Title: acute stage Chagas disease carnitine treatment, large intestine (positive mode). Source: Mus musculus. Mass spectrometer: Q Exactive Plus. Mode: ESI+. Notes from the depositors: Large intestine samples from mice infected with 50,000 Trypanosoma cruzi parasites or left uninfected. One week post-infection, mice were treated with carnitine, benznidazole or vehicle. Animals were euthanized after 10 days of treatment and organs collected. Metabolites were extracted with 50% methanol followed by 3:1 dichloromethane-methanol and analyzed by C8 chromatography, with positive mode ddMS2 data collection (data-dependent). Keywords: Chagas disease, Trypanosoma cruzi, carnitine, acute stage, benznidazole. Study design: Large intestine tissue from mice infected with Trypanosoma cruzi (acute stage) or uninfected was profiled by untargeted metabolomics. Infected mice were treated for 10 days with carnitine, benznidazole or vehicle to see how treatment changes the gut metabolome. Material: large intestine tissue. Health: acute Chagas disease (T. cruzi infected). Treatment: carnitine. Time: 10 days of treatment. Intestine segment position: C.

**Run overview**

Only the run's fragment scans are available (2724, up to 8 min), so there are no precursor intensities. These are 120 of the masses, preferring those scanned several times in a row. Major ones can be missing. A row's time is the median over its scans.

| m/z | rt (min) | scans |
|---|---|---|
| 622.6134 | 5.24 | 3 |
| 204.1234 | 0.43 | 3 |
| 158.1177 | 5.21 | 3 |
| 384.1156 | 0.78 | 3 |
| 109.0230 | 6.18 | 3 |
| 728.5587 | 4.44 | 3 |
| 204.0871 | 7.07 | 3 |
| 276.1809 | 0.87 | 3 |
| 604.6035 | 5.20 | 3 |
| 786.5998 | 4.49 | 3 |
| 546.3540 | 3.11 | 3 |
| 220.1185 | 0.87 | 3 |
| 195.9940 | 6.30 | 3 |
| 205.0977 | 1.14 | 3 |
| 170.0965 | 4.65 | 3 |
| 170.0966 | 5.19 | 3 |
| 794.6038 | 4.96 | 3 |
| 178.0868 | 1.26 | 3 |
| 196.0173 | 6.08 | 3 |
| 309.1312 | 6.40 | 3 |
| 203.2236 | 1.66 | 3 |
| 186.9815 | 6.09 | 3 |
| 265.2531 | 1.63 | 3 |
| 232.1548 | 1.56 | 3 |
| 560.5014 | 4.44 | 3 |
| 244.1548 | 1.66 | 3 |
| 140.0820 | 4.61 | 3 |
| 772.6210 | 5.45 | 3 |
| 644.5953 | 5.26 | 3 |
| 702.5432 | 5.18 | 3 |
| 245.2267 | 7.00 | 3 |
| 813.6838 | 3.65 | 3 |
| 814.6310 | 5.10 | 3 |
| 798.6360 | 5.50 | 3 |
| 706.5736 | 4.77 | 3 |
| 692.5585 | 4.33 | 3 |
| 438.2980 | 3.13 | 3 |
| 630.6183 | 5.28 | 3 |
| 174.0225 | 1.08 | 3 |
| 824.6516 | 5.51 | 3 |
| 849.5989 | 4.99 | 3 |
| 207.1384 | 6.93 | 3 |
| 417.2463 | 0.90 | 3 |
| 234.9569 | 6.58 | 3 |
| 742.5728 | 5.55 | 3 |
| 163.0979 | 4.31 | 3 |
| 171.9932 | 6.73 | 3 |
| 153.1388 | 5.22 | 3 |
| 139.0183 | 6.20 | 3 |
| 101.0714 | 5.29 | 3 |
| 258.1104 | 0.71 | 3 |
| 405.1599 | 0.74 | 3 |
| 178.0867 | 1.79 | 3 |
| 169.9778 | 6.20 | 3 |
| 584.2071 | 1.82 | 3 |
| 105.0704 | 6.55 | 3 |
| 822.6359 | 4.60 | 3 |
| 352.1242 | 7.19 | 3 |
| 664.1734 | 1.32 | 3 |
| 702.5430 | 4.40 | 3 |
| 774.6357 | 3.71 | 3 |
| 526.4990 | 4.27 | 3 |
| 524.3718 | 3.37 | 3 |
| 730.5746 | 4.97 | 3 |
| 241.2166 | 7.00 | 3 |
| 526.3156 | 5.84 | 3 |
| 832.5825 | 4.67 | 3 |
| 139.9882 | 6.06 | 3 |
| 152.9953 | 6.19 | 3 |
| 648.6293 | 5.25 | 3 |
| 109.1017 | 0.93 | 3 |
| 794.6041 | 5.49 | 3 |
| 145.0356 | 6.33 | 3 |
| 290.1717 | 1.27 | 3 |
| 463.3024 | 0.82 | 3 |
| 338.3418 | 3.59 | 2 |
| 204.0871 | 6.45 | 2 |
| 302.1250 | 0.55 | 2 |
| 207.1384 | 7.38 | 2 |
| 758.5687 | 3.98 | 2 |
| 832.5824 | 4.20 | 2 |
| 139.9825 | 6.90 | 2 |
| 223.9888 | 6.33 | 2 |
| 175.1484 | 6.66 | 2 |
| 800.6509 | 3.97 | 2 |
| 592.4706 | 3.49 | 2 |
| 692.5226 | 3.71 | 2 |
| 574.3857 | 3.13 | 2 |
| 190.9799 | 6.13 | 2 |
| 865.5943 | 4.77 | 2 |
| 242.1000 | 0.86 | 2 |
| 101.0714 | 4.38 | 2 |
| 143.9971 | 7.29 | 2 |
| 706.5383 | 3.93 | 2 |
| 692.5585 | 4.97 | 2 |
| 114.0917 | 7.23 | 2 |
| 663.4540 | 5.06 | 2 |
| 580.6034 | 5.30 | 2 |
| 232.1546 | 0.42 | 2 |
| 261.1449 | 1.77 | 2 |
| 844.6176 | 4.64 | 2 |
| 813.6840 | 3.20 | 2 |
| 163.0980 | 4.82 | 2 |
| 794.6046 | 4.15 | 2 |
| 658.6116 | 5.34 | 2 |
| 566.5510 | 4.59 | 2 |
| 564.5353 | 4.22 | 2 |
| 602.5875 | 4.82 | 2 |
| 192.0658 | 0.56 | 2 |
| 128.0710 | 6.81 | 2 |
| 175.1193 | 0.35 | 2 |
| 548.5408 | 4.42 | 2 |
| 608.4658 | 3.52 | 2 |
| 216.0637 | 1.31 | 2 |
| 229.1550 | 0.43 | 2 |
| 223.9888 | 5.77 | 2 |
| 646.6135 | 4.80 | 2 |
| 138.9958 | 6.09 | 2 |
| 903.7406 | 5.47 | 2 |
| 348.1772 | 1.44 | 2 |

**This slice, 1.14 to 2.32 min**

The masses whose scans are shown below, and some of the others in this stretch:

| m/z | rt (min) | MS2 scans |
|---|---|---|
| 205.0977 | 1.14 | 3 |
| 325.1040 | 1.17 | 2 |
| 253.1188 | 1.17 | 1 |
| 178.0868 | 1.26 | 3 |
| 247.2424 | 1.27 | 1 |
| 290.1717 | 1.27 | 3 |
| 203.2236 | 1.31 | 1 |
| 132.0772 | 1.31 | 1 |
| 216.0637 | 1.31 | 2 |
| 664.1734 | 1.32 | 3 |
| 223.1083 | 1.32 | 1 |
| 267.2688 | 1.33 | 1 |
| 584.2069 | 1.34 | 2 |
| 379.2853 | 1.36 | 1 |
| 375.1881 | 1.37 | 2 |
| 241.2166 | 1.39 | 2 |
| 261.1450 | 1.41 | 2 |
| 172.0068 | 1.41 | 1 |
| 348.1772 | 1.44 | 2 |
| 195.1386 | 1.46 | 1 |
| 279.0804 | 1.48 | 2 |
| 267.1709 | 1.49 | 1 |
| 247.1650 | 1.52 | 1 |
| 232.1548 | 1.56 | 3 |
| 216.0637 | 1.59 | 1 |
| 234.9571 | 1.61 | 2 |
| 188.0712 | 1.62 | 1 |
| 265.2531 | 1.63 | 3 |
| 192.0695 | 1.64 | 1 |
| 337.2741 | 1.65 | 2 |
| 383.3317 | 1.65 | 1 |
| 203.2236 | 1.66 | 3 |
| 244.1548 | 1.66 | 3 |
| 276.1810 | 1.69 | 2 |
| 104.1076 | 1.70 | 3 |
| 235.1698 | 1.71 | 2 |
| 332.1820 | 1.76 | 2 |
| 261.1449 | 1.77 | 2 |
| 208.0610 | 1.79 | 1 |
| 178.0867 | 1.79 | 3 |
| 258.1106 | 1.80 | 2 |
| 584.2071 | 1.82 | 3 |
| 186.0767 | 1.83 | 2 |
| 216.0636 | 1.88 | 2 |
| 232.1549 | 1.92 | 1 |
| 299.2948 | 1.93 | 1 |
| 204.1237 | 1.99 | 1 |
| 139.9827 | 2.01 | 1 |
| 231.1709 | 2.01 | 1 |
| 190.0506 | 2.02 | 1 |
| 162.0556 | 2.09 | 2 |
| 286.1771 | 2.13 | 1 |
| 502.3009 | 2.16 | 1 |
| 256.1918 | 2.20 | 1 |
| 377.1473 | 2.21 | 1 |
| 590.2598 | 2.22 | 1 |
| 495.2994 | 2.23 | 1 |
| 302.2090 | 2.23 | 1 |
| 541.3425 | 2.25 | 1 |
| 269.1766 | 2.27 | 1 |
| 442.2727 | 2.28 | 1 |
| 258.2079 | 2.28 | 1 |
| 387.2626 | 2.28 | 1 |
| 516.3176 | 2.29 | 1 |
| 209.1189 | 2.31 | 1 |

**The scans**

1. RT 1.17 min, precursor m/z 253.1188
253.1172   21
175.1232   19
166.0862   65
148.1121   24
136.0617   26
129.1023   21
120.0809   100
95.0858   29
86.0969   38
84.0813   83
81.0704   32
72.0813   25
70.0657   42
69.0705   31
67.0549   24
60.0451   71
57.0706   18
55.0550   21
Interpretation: Likely Ser-phe, NC(CO)C(=O)NC(Cc1ccccc1)C(=O)O or a close isomer (C12H16N2O4, [M+H]+).
Peak assignments:
- 55.0550: C4H7+
- 57.0706: C4H9+
- 60.0451: C2H6NO+
- 67.0549: C5H7+
- 69.0705: C5H9+
- 70.0657: C4H8N+
- 72.0813: C4H10N+
- 81.0704: C6H9+
- 84.0813: C5H10N+
- 86.0969: C5H12N+
- 95.0858: C7H11+
- 120.0809: C8H10N+
- 129.1023: C6H13N2O+
- 136.0617: C4H10NO4+
- 148.1121: C10H14N+
- 166.0862: C9H12NO2+ (C3H5NO2 lost)
- 175.1232: C11H15N2+ (CH2O4 lost)
- 253.1172: C12H17N2O4+ (precursor)

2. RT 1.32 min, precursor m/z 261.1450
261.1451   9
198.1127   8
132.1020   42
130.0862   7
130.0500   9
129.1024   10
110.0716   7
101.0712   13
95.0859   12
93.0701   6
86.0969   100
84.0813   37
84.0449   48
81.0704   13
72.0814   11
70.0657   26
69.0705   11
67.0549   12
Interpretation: Tentatively gamma-Glutamylleucine, CC(C)CC(NC(=O)CCC(N)C(=O)O)C(=O)O or a related isomer (C11H20N2O5, [M+H]+).
Peak assignments:
- 67.0549: C5H7+
- 69.0705: C5H9+
- 70.0657: C4H8N+
- 72.0814: C4H10N+
- 81.0704: C6H9+
- 84.0449: C4H6NO+
- 84.0813: C5H10N+
- 86.0969: C5H12N+
- 93.0701: C7H9+
- 95.0859: C7H11+
- 101.0712: C4H9N2O+
- 129.1024: C6H13N2O+
- 130.0500: C5H8NO3+
- 130.0862: C6H12NO2+
- 132.1020: C6H14NO2+
- 198.1127: C10H16NO3+ (CH5NO2 lost)
- 261.1451: C11H21N2O5+ (precursor)
Structure candidates for C11H20N2O5 [M+H]+, most likely first:
- gamma-Glutamylleucine, CC(C)CC(NC(=O)CCC(N)C(=O)O)C(=O)O (0.22)
- gamma-Glu-Ile, CCC(C)C(NC(=O)CCC(N)C(=O)O)C(=O)O (0.17)
- 2-[[(4S)-4-amino-4-carboxybutanoyl]amino]hexanoic acid, CCCCC(NC(=O)CCC(N)C(=O)O)C(=O)O (0.03)
- something else (0.58)

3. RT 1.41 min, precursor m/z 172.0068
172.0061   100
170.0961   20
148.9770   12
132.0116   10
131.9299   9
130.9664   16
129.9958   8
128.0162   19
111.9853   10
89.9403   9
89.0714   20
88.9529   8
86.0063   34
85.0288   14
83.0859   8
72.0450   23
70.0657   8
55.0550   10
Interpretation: Tentative composition C6H6NO3S+. This spectrum alone may not be enough to confirm it.

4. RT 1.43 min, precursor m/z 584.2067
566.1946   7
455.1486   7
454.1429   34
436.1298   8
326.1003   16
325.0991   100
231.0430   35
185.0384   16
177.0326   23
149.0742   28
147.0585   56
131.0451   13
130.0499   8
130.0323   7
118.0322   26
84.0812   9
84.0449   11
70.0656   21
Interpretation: Likely formula C21H37N5O10S2 ([M+H]+, ion C21H38N5O10S2+).
Peak assignments:
- 70.0656: C4H8N+
- 84.0449: C4H6NO+
- 84.0812: C5H10N+
- 118.0322: C4H8NOS+
- 130.0323: C5H8NOS+
- 130.0499: C5H8NO3+
- 131.0451: C4H7N2O3+
- 147.0585: C5H11N2OS+
- 149.0742: C5H13N2OS+
- 566.1946: C21H36N5O9S2+ (H2O lost)
Structure candidates for C21H37N5O10S2 [M+H]+, most likely first:
- CC(C)(CO)C(O)C(=O)NCCC(=O)NCCSSCC(NC(=O)CCC(N)C(=O)O)C(=O)NCC(=O)O (in silico) (0.23)
- something else (0.77)

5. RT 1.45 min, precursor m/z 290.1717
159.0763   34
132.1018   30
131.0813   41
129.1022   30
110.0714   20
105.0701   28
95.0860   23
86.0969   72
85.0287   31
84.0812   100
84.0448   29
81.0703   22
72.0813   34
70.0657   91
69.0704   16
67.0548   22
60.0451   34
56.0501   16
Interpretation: Likely formula C12H23N3O5 ([M+H]+, ion C12H24N3O5+).
Peak assignments:
- 56.0501: C3H6N+
- 60.0451: C2H6NO+
- 67.0548: C5H7+
- 69.0704: C5H9+
- 70.0657: C4H8N+
- 72.0813: C4H10N+
- 81.0703: C6H9+
- 84.0448: C4H6NO+
- 84.0812: C5H10N+
- 85.0287: C4H5O2+
- 86.0969: C5H12N+
- 95.0860: C7H11+
- 105.0701: C8H9+
- 110.0714: C5H8N3+
- 129.1022: C6H13N2O+
- 131.0813: C5H11N2O2+
- 132.1018: C6H14NO2+
- 159.0763: C6H11N2O3+

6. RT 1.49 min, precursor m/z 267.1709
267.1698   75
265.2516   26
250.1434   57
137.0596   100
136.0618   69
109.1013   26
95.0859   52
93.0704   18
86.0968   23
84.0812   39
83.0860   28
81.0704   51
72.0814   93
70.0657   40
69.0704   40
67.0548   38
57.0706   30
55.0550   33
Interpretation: [M+H]+ of C14H22N2O3; best candidate, uncertain: COc1cc(CCC(=O)NCCCCN)ccc1O.
Peak assignments:
- 55.0550: C4H7+
- 57.0706: C4H9+
- 67.0548: C5H7+
- 69.0704: C5H9+
- 70.0657: C4H8N+
- 72.0814: C4H10N+
- 81.0704: C6H9+
- 83.0860: C6H11+
- 84.0812: C5H10N+
- 86.0968: C5H12N+
- 93.0704: C7H9+
- 95.0859: C7H11+
- 109.1013: C8H13+
- 137.0596: C8H9O2+
- 250.1434: C14H20NO3+ (NH3 lost)
- 267.1698: C14H23N2O3+ (precursor)
Structure candidates for C14H22N2O3 [M+H]+, most likely first:
- COc1cc(CCC(=O)NCCCCN)ccc1O (0.56)
- COc1ccc(CCC(=O)NCCCCN)cc1O (in silico) (0.03)
- something else (0.41)

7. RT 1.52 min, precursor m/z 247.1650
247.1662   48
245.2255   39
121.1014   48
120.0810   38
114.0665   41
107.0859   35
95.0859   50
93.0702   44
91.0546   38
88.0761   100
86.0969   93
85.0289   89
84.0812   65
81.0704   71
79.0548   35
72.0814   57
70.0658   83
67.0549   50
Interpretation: Ion formula C11H23N2O4+; adduct and structure open. Another ion of the same compound would help confirm this.
Peak assignments:
- 67.0549: C5H7+
- 70.0658: C4H8N+
- 72.0814: C4H10N+
- 79.0548: C6H7+
- 81.0704: C6H9+
- 84.0812: C5H10N+
- 85.0289: C4H5O2+
- 86.0969: C5H12N+
- 88.0761: C4H10NO+
- 91.0546: C7H7+
- 93.0702: C7H9+
- 95.0859: C7H11+
- 107.0859: C8H11+
- 120.0810: C8H10N+
- 121.1014: C9H13+
- 247.1662: C11H23N2O4+ (precursor)

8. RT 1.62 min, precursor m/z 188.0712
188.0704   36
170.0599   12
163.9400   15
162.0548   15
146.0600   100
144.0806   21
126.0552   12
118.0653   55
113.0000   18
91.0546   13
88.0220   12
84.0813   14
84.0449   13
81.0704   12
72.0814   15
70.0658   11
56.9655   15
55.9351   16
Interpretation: Ion formula C11H10NO2+; adduct and structure open. May be an in-source fragment.
Peak assignments:
- 84.0449: C4H6NO+
- 91.0546: C7H7+ (C4H3NO2 lost)
- 118.0653: C8H8N+ (C3H2O2 lost)
- 144.0806: C10H10N+ (CO2 lost)
- 146.0600: C9H8NO+ (C2H2O lost)
- 162.0548: C9H8NO2+ (C2H2 lost)
- 170.0599: C11H8NO+ (H2O lost)
- 188.0704: C11H10NO2+ (precursor)

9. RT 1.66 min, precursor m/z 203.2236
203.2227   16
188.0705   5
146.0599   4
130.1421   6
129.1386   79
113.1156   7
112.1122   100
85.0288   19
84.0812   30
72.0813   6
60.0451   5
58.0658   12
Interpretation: [M+H]+, C10H26N4, NCCCNCCCCNCCCN, Spermine [level 2] Isomers are not excluded.
Peak assignments:
- 58.0658: C3H8N+
- 72.0813: C4H10N+
- 84.0812: C5H10N+
- 129.1386: C7H17N2+ from *CCCCNCCCN
- 203.2227: C10H27N4+ (precursor)

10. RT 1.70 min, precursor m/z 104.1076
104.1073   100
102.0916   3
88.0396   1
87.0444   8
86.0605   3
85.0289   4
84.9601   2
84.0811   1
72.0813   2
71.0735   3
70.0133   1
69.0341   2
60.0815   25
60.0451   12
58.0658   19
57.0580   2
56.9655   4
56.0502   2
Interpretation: Ion formula C5H14NO+; adduct and structure open.
Peak assignments:
- 56.0502: C3H6N+
- 58.0658: C3H8N+ (C2H6O lost)
- 60.0451: C2H6NO+ (C3H8 lost)
- 60.0815: C3H10N+ (C2H4O lost)
- 72.0813: C4H10N+ (CH4O lost)
- 104.1073: C5H14NO+ (precursor)

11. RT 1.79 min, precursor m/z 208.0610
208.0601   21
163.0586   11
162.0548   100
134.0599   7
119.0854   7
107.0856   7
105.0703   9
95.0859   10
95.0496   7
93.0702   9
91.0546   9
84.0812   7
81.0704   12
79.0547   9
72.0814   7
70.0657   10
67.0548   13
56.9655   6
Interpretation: Tentative composition C10H10NO4+.
Peak assignments:
- 67.0548: C5H7+
- 79.0547: C6H7+
- 91.0546: C7H7+
- 93.0702: C7H9+
- 95.0496: C6H7O+
- 105.0703: C8H9+
- 134.0599: C8H8NO+ (C2H2O3 lost)
- 162.0548: C9H8NO2+ (CH2O2 lost)
- 208.0601: C10H10NO4+ (precursor)

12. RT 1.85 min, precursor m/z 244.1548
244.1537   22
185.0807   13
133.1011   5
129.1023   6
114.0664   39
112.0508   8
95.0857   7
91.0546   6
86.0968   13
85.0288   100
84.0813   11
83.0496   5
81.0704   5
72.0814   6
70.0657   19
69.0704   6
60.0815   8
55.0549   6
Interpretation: acylcarnitine; CAR 5:1; C12H21NO4; [M+H]+. The chain is known only by its carbons and double bonds.
Peak assignments:
- 55.0549: C4H7+
- 60.0815: C3H10N+
- 69.0704: C5H9+
- 70.0657: C4H8N+
- 72.0814: C4H10N+
- 81.0704: C6H9+
- 83.0496: C5H7O+
- 84.0813: C5H10N+
- 85.0288: C4H5O2+
- 86.0968: C5H12N+
- 91.0546: C7H7+
- 95.0857: C7H11+
- 133.1011: C10H13+
- 185.0807: C9H13O4+ (C3H9N lost)
- 244.1537: C12H22NO4+ (precursor)

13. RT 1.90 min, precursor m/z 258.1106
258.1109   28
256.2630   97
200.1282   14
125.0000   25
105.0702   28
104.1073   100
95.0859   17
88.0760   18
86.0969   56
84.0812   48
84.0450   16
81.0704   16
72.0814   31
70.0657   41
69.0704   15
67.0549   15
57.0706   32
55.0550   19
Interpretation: Ion formula C8H21NO6P+; adduct and structure open.
Peak assignments:
- 55.0550: C4H7+
- 57.0706: C4H9+
- 67.0549: C5H7+
- 69.0704: C5H9+
- 70.0657: C4H8N+
- 72.0814: C4H10N+
- 81.0704: C6H9+
- 84.0450: C4H6NO+
- 84.0812: C5H10N+
- 86.0969: C5H12N+
- 88.0760: C4H10NO+
- 95.0859: C7H11+
- 104.1073: C5H14NO+
- 105.0702: C8H9+
- 125.0000: C2H6O4P+
- 258.1109: C8H21NO6P+ (precursor)

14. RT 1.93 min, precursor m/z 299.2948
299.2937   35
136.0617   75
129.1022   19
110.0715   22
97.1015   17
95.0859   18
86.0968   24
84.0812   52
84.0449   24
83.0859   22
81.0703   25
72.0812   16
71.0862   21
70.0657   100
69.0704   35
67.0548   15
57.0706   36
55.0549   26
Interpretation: By mass alone: 97.1015 C7H13+, 95.0859 C7H11+, 86.0968 C5H12N+, 84.0812 C5H10N+, 84.0449 C4H6NO+, 83.0859 C6H11+, 81.0703 C6H9+, 72.0812 C4H10N+, 71.0862 C5H11+, 70.0657 C4H8N+, 69.0704 C5H9+, 67.0548 C5H7+, 57.0706 C4H9+, 55.0549 C4H7+. Commonly read as 86.0968 (leucine or isoleucine immonium), 84.0812 (lysine or pipecolate immonium), 84.0449 (glutamate or glutamine fragment), though other structures fit.

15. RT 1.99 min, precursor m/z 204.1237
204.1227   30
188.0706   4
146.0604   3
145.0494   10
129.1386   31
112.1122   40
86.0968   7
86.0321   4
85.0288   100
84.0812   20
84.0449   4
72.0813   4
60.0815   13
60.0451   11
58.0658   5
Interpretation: Ion formula C9H18NO4+; adduct and structure open.
Peak assignments:
- 58.0658: C3H8N+
- 60.0451: C2H6NO+
- 60.0815: C3H10N+
- 72.0813: C4H10N+
- 84.0812: C5H10N+
- 85.0288: C4H5O2+
- 86.0968: C5H12N+
- 112.1122: C7H14N+ (C2H4O4 lost)
- 145.0494: C6H9O4+ (C3H9N lost)
- 204.1227: C9H18NO4+ (precursor)

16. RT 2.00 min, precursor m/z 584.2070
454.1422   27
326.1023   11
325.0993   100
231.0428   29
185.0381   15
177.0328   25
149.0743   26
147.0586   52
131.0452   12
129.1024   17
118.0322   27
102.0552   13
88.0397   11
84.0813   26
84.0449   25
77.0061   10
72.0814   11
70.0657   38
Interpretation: Likely formula C21H37N5O10S2 ([M+H]+, ion C21H38N5O10S2+).
Peak assignments:
- 70.0657: C4H8N+
- 72.0814: C4H10N+
- 77.0061: C2H5OS+
- 84.0449: C4H6NO+
- 84.0813: C5H10N+
- 88.0397: C3H6NO2+
- 102.0552: C4H8NO2+
- 118.0322: C4H8NOS+
- 129.1024: C6H13N2O+
- 131.0452: C4H7N2O3+
- 147.0586: C5H11N2OS+
- 149.0743: C5H13N2OS+
- 177.0328: C5H9N2O3S+
Structure candidates for C21H37N5O10S2 [M+H]+, most likely first:
- CC(C)(CO)C(O)C(=O)NCCC(=O)NCCSSCC(NC(=O)CCC(N)C(=O)O)C(=O)NCC(=O)O (in silico) (0.23)
- something else (0.77)

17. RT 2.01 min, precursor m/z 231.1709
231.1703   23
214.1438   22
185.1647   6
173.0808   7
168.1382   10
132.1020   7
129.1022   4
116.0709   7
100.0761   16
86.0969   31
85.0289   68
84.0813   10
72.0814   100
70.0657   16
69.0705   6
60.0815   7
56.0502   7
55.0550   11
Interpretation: Tentative composition C11H23N2O3+.
Peak assignments:
- 55.0550: C4H7+
- 56.0502: C3H6N+
- 60.0815: C3H10N+
- 69.0705: C5H9+
- 70.0657: C4H8N+
- 72.0814: C4H10N+
- 84.0813: C5H10N+
- 85.0289: C4H5O2+
- 86.0969: C5H12N+
- 100.0761: C5H10NO+
- 116.0709: C5H10NO2+
- 129.1022: C6H13N2O+
- 132.1020: C6H14NO2+ (C5H9NO lost)
- 168.1382: C10H18NO+ (CH5NO2 lost)
- 185.1647: C10H21N2O+ (CH2O2 lost)
- 214.1438: C11H20NO3+ (NH3 lost)
- 231.1703: C11H23N2O3+ (precursor)

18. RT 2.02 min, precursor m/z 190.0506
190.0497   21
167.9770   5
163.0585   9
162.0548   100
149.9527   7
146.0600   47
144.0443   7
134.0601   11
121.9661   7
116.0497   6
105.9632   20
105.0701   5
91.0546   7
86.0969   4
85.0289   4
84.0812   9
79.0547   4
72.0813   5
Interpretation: Tentative composition C10H8NO3+.
Peak assignments:
- 91.0546: C7H7+ (C3HNO3 lost)
- 116.0497: C8H6N+ (C2H2O3 lost)
- 134.0601: C8H8NO+ (C2O2 lost)
- 144.0443: C9H6NO+ (CH2O2 lost)
- 146.0600: C9H8NO+ (CO2 lost)
- 162.0548: C9H8NO2+ (CO lost)
- 190.0497: C10H8NO3+ (precursor)
Structure candidates for C10H7NO3 [M+H]+, most likely first:
- Kynurenic acid, O=C(O)c1cc(=O)c2ccccc2[nH]1 (0.39)
- something else (0.61)

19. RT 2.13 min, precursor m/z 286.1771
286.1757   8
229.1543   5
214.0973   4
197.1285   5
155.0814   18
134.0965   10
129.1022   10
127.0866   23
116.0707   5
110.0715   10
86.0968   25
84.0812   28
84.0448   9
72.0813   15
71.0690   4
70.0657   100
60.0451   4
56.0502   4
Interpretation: Likely formula C13H23N3O4 ([M+H]+, ion C13H24N3O4+).
Peak assignments:
- 60.0451: C2H6NO+
- 70.0657: C4H8N+
- 72.0813: C4H10N+
- 84.0448: C4H6NO+
- 84.0812: C5H10N+
- 86.0968: C5H12N+
- 110.0715: C5H8N3+
- 116.0707: C5H10NO2+
- 127.0866: C6H11N2O+
- 129.1022: C6H13N2O+
- 134.0965: C9H12N+
- 155.0814: C7H11N2O2+
- 197.1285: C10H17N2O2+ (C3H7NO2 lost)
- 229.1543: C11H21N2O3+ (C2H3NO lost)
- 286.1757: C13H24N3O4+ (precursor)
Structure candidates for C13H23N3O4 [M+H]+, most likely first:
- Gly-Pro-Ile, CCC(C)C(NC(=O)C1CCCN1C(=O)CN)C(=O)O (0.15)
- Gly-Pro-Leu, CC(C)CC(NC(=O)C1CCCN1C(=O)CN)C(=O)O (0.10)
- something else (0.75)

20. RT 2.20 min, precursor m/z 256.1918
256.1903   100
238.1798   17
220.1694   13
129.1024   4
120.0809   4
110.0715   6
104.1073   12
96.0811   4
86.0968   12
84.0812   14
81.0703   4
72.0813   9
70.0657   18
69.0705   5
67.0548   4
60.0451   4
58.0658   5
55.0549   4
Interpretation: Tentative composition C14H26NO3+.
Peak assignments:
- 55.0549: C4H7+
- 58.0658: C3H8N+
- 60.0451: C2H6NO+
- 67.0548: C5H7+
- 69.0705: C5H9+
- 70.0657: C4H8N+
- 72.0813: C4H10N+
- 81.0703: C6H9+
- 84.0812: C5H10N+
- 86.0968: C5H12N+
- 96.0811: C6H10N+
- 104.1073: C5H14NO+
- 120.0809: C8H10N+
- 220.1694: C14H22NO+ (2 H2O lost)
- 238.1798: C14H24NO2+ (H2O lost)
- 256.1903: C14H26NO3+ (precursor)

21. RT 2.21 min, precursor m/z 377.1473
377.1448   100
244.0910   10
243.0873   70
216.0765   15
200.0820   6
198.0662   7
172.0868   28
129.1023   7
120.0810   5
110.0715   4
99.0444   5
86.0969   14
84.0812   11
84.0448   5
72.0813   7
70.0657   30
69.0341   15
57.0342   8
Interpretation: [M+H]+ of C17H20N4O6. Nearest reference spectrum Riboflavin, Cc1cc2nc3c(=O)[nH]c(=O)nc-3n(CC(O)C(O)C(O)CO)c2cc1C; the fit is partial, so an isomer is as likely.
Peak assignments:
- 57.0342: C3H5O+
- 69.0341: C4H5O+
- 99.0444: C5H7O2+
- 172.0868: C10H10N3+
- 198.0662: C11H8N3O+
- 200.0820: C11H10N3O+
- 216.0765: C11H10N3O2+
- 377.1448: C17H21N4O6+ (precursor)

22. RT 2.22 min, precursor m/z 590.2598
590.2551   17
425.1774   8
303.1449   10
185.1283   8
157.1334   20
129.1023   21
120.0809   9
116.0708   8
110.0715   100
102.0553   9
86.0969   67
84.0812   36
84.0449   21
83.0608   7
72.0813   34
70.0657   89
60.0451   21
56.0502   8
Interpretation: Likely formula C26H35N7O9 ([M+H]+, ion C26H36N7O9+).
Peak assignments:
- 56.0502: C3H6N+
- 60.0451: C2H6NO+
- 70.0657: C4H8N+
- 72.0813: C4H10N+
- 83.0608: C4H7N2+
- 84.0449: C4H6NO+
- 84.0812: C5H10N+
- 86.0969: C5H12N+
- 102.0553: C4H8NO2+
- 110.0715: C5H8N3+
- 116.0708: C5H10NO2+
- 120.0809: C8H10N+
- 129.1023: C6H13N2O+
- 157.1334: C8H17N2O+
- 185.1283: C9H17N2O2+
- 425.1774: C17H25N6O7+
- 590.2551: C26H36N7O9+ (precursor)
Structure candidates for C26H35N7O9 [M+H]+, most likely first:
- CC(NC(=O)C(NC(=O)C(N)CC(=O)O)C(C)O)C(=O)NC(Cc1cnc[nH]1)C(=O)NC(Cc1ccccc1)C(=O)O (in silico) (0.04)
- CC(NC(=O)C(CCC(=O)O)NC(=O)C(N)CO)C(=O)NC(Cc1cnc[nH]1)C(=O)NC(Cc1ccccc1)C(=O)O (in silico) (0.03)
- CC(NC(=O)C(CO)NC(=O)C(N)CCC(=O)O)C(=O)NC(Cc1cnc[nH]1)C(=O)NC(Cc1ccccc1)C(=O)O (in silico) (0.03)
- something else (0.90)

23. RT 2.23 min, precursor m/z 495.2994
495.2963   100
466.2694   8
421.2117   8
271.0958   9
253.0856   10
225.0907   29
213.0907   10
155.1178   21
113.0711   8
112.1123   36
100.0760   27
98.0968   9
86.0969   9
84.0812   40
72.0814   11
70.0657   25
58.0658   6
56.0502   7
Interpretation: Likely formula C28H38N4O4 ([M+H]+, ion C28H39N4O4+). Class: Macrolactams.
Peak assignments:
- 56.0502: C3H6N+
- 58.0658: C3H8N+
- 70.0657: C4H8N+
- 72.0814: C4H10N+
- 84.0812: C5H10N+
- 86.0969: C5H12N+
- 98.0968: C6H12N+
- 100.0760: C5H10NO+
- 112.1123: C7H14N+
- 113.0711: C5H9N2O+
- 155.1178: C8H15N2O+
- 213.0907: C14H13O2+
- 225.0907: C15H13O2+
- 253.0856: C16H13O3+
- 421.2117: C25H29N2O4+ (C3H10N2 lost)
- 466.2694: C27H36N3O4+ (CH3N lost)
- 495.2963: C28H39N4O4+ (precursor)
Structure candidates for C28H38N4O4 [M+H]+, most likely first:
- O=C1CC2NCCCNCCCCN(CCCN1)C(=O)CCc1ccc(O)c(c1)Oc1ccc2cc1 (in silico) (0.17)
- O=C1CC2NCCCNCCCCN(CCCN1)C(=O)C(Cc1ccc(O)cc1)c1cc2ccc1O (in silico) (0.03)
- something else (0.80)

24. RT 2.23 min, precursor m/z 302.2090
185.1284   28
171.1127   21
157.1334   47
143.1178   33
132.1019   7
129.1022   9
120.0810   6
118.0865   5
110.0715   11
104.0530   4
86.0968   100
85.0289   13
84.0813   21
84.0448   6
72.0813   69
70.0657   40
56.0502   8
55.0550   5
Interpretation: Likely formula C14H27N3O4 ([M+H]+, ion C14H28N3O4+).
Peak assignments:
- 55.0550: C4H7+
- 56.0502: C3H6N+
- 70.0657: C4H8N+
- 72.0813: C4H10N+
- 84.0448: C4H6NO+
- 84.0813: C5H10N+
- 85.0289: C4H5O2+
- 86.0968: C5H12N+
- 110.0715: C5H8N3+
- 118.0865: C5H12NO2+
- 120.0810: C8H10N+
- 129.1022: C6H13N2O+
- 132.1019: C6H14NO2+
- 143.1178: C7H15N2O+
- 157.1334: C8H17N2O+
- 171.1127: C8H15N2O2+
- 185.1284: C9H17N2O2+
Structure candidates for C14H27N3O4 [M+H]+, most likely first:
- Ala-Ile-Val, CCC(C)C(NC(=O)C(C)N)C(=O)NC(C(=O)O)C(C)C (0.08)
- Ala-Val-Ile, CCC(C)C(NC(=O)C(NC(=O)C(C)N)C(C)C)C(=O)O (0.07)
- something else (0.85)

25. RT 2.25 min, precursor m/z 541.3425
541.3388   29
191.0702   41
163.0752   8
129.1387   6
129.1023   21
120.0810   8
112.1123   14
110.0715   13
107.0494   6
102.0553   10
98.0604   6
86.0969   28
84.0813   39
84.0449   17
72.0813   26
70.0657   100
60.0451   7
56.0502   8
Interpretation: Tentative composition C30H45N4O5+.
Peak assignments:
- 56.0502: C3H6N+
- 60.0451: C2H6NO+
- 70.0657: C4H8N+
- 72.0813: C4H10N+
- 84.0449: C4H6NO+
- 84.0813: C5H10N+
- 86.0969: C5H12N+
- 98.0604: C5H8NO+
- 102.0553: C4H8NO2+
- 107.0494: C7H7O+
- 110.0715: C5H8N3+
- 112.1123: C7H14N+
- 120.0810: C8H10N+
- 129.1023: C6H13N2O+
- 129.1387: C7H17N2+
- 163.0752: C10H11O2+
- 191.0702: C11H11O3+
- 541.3388: C30H45N4O5+ (precursor)

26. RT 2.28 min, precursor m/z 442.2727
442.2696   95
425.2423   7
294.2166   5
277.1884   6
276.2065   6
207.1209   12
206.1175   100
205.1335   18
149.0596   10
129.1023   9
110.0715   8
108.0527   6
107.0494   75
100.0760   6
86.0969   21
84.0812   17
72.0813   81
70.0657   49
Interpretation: Likely formula C25H35N3O4 ([M+H]+, ion C25H36N3O4+).
Peak assignments:
- 70.0657: C4H8N+
- 72.0813: C4H10N+
- 84.0812: C5H10N+
- 86.0969: C5H12N+
- 100.0760: C5H10NO+
- 107.0494: C7H7O+
- 110.0715: C5H8N3+
- 129.1023: C6H13N2O+
- 149.0596: C9H9O2+
- 205.1335: C12H17N2O+
- 206.1175: C12H16NO2+
- 276.2065: C16H26N3O+
- 425.2423: C25H33N2O4+ (NH3 lost)
- 442.2696: C25H36N3O4+ (precursor)
Structure candidates for C25H35N3O4 [M+H]+, most likely first:
- NCCCCN(CCCNC(=O)CCc1ccc(O)cc1)C(=O)CCc1ccc(O)cc1 (in silico) (0.17)
- O=C(CCc1ccc(O)cc1)NCCCCNCCCNC(=O)CCc1ccc(O)cc1 (in silico) (0.03)
- something else (0.80)

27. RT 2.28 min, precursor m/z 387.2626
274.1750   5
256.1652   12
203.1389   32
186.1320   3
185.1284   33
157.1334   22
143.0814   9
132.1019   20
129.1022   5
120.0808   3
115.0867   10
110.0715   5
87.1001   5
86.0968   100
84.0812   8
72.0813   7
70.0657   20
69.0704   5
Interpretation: Likely formula C18H34N4O5 ([M+H]+, ion C18H35N4O5+).
Peak assignments:
- 69.0704: C5H9+
- 70.0657: C4H8N+
- 72.0813: C4H10N+
- 84.0812: C5H10N+
- 86.0968: C5H12N+
- 110.0715: C5H8N3+
- 115.0867: C5H11N2O+
- 129.1022: C6H13N2O+
- 132.1019: C6H14NO2+
- 143.0814: C6H11N2O2+
- 157.1334: C8H17N2O+
- 185.1284: C9H17N2O2+
- 203.1389: C9H19N2O3+
- 256.1652: C12H22N3O3+
Structure candidates for C18H34N4O5 [M+H]+, most likely first:
- CCC(C)C(N)C(=O)NC(C)C(=O)NC(C)C(=O)NC(C(=O)O)C(C)CC (0.09)
- CCC(C)C(NC(=O)C(NC(=O)C(C)NC(=O)C(C)N)C(C)CC)C(=O)O (0.06)
- CCC(C)C(NC(=O)C(C)NC(=O)C(C)NC(=O)C(N)CC(C)C)C(=O)O (in silico) (0.03)
- something else (0.82)

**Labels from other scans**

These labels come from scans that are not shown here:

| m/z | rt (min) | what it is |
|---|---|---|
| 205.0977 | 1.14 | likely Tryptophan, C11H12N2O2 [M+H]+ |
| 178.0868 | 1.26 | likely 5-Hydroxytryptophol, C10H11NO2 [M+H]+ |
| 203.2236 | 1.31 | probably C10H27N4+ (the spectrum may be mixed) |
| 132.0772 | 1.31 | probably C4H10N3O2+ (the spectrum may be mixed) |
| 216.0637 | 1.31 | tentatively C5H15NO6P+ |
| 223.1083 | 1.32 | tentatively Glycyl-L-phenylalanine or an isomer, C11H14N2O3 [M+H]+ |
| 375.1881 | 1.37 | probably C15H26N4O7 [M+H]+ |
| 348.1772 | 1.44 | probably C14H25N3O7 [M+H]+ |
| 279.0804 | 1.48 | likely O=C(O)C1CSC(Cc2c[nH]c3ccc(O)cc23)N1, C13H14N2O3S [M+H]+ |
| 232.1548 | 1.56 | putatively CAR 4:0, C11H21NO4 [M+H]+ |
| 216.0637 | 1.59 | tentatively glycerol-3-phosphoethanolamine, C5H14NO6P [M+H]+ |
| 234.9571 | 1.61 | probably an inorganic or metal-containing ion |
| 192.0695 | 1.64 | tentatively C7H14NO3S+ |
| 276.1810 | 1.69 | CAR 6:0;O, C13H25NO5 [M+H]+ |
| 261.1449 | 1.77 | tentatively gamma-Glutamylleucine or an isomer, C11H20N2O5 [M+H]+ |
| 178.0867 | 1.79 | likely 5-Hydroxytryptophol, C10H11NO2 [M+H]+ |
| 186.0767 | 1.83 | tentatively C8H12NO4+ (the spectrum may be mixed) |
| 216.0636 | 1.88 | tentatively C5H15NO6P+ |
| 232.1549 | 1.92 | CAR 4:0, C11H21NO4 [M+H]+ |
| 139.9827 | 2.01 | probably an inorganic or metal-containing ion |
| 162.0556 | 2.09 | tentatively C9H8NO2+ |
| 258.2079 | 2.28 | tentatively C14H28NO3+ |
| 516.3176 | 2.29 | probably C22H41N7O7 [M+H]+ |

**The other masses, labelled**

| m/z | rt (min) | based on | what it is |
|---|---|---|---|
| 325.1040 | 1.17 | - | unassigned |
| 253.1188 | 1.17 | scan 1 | likely Ser-phe or an isomer, C12H16N2O4 [M+H]+ |
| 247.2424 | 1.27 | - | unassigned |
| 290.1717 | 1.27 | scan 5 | probably C12H23N3O5 [M+H]+ |
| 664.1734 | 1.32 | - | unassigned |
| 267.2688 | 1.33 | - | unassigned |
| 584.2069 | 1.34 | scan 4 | probably C21H37N5O10S2 [M+H]+ |
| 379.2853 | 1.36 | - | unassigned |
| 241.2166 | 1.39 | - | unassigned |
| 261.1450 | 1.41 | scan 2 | tentatively gamma-Glutamylleucine or an isomer, C11H20N2O5 [M+H]+ |
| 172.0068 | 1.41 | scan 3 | tentatively C6H6NO3S+ |
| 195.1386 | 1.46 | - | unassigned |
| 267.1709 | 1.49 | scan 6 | tentatively COc1cc(CCC(=O)NCCCCN)ccc1O, C14H22N2O3 [M+H]+ |
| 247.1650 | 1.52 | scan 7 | probably C11H23N2O4+ |
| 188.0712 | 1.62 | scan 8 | C11H10NO2+ |
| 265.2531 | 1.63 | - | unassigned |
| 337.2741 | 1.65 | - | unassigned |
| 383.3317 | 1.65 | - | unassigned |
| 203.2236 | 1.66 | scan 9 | putatively Spermine, C10H26N4 [M+H]+ |
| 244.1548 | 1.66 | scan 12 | CAR 5:1, C12H21NO4 [M+H]+ |
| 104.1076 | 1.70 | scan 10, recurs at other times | C5H14NO+ (perhaps background, or a peak's tail) |
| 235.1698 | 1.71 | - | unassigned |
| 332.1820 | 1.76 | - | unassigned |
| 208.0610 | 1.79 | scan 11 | tentatively C10H10NO4+ |
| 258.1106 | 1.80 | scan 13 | C8H21NO6P+ |
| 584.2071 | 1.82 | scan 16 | probably C21H37N5O10S2 [M+H]+ |
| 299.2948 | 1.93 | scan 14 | unassigned |
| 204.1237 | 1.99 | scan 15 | C9H18NO4+ |
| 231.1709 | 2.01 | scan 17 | tentatively C11H23N2O3+ |
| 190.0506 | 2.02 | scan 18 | tentatively C10H8NO3+ |
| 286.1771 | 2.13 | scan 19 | probably C13H23N3O4 [M+H]+ |
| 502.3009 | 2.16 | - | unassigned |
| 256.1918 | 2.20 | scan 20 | tentatively C14H26NO3+ |
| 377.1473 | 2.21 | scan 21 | tentatively Riboflavin or an isomer, C17H20N4O6 [M+H]+ |
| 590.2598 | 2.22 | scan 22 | probably C26H35N7O9 [M+H]+ |
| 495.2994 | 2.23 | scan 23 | probably C28H38N4O4 [M+H]+ |
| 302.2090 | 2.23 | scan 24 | probably C14H27N3O4 [M+H]+ |
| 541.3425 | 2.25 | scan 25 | tentatively C30H45N4O5+ |
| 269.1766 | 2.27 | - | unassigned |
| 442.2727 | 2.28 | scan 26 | probably C25H35N3O4 [M+H]+ |
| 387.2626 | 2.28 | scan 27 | probably C18H34N4O5 [M+H]+ |
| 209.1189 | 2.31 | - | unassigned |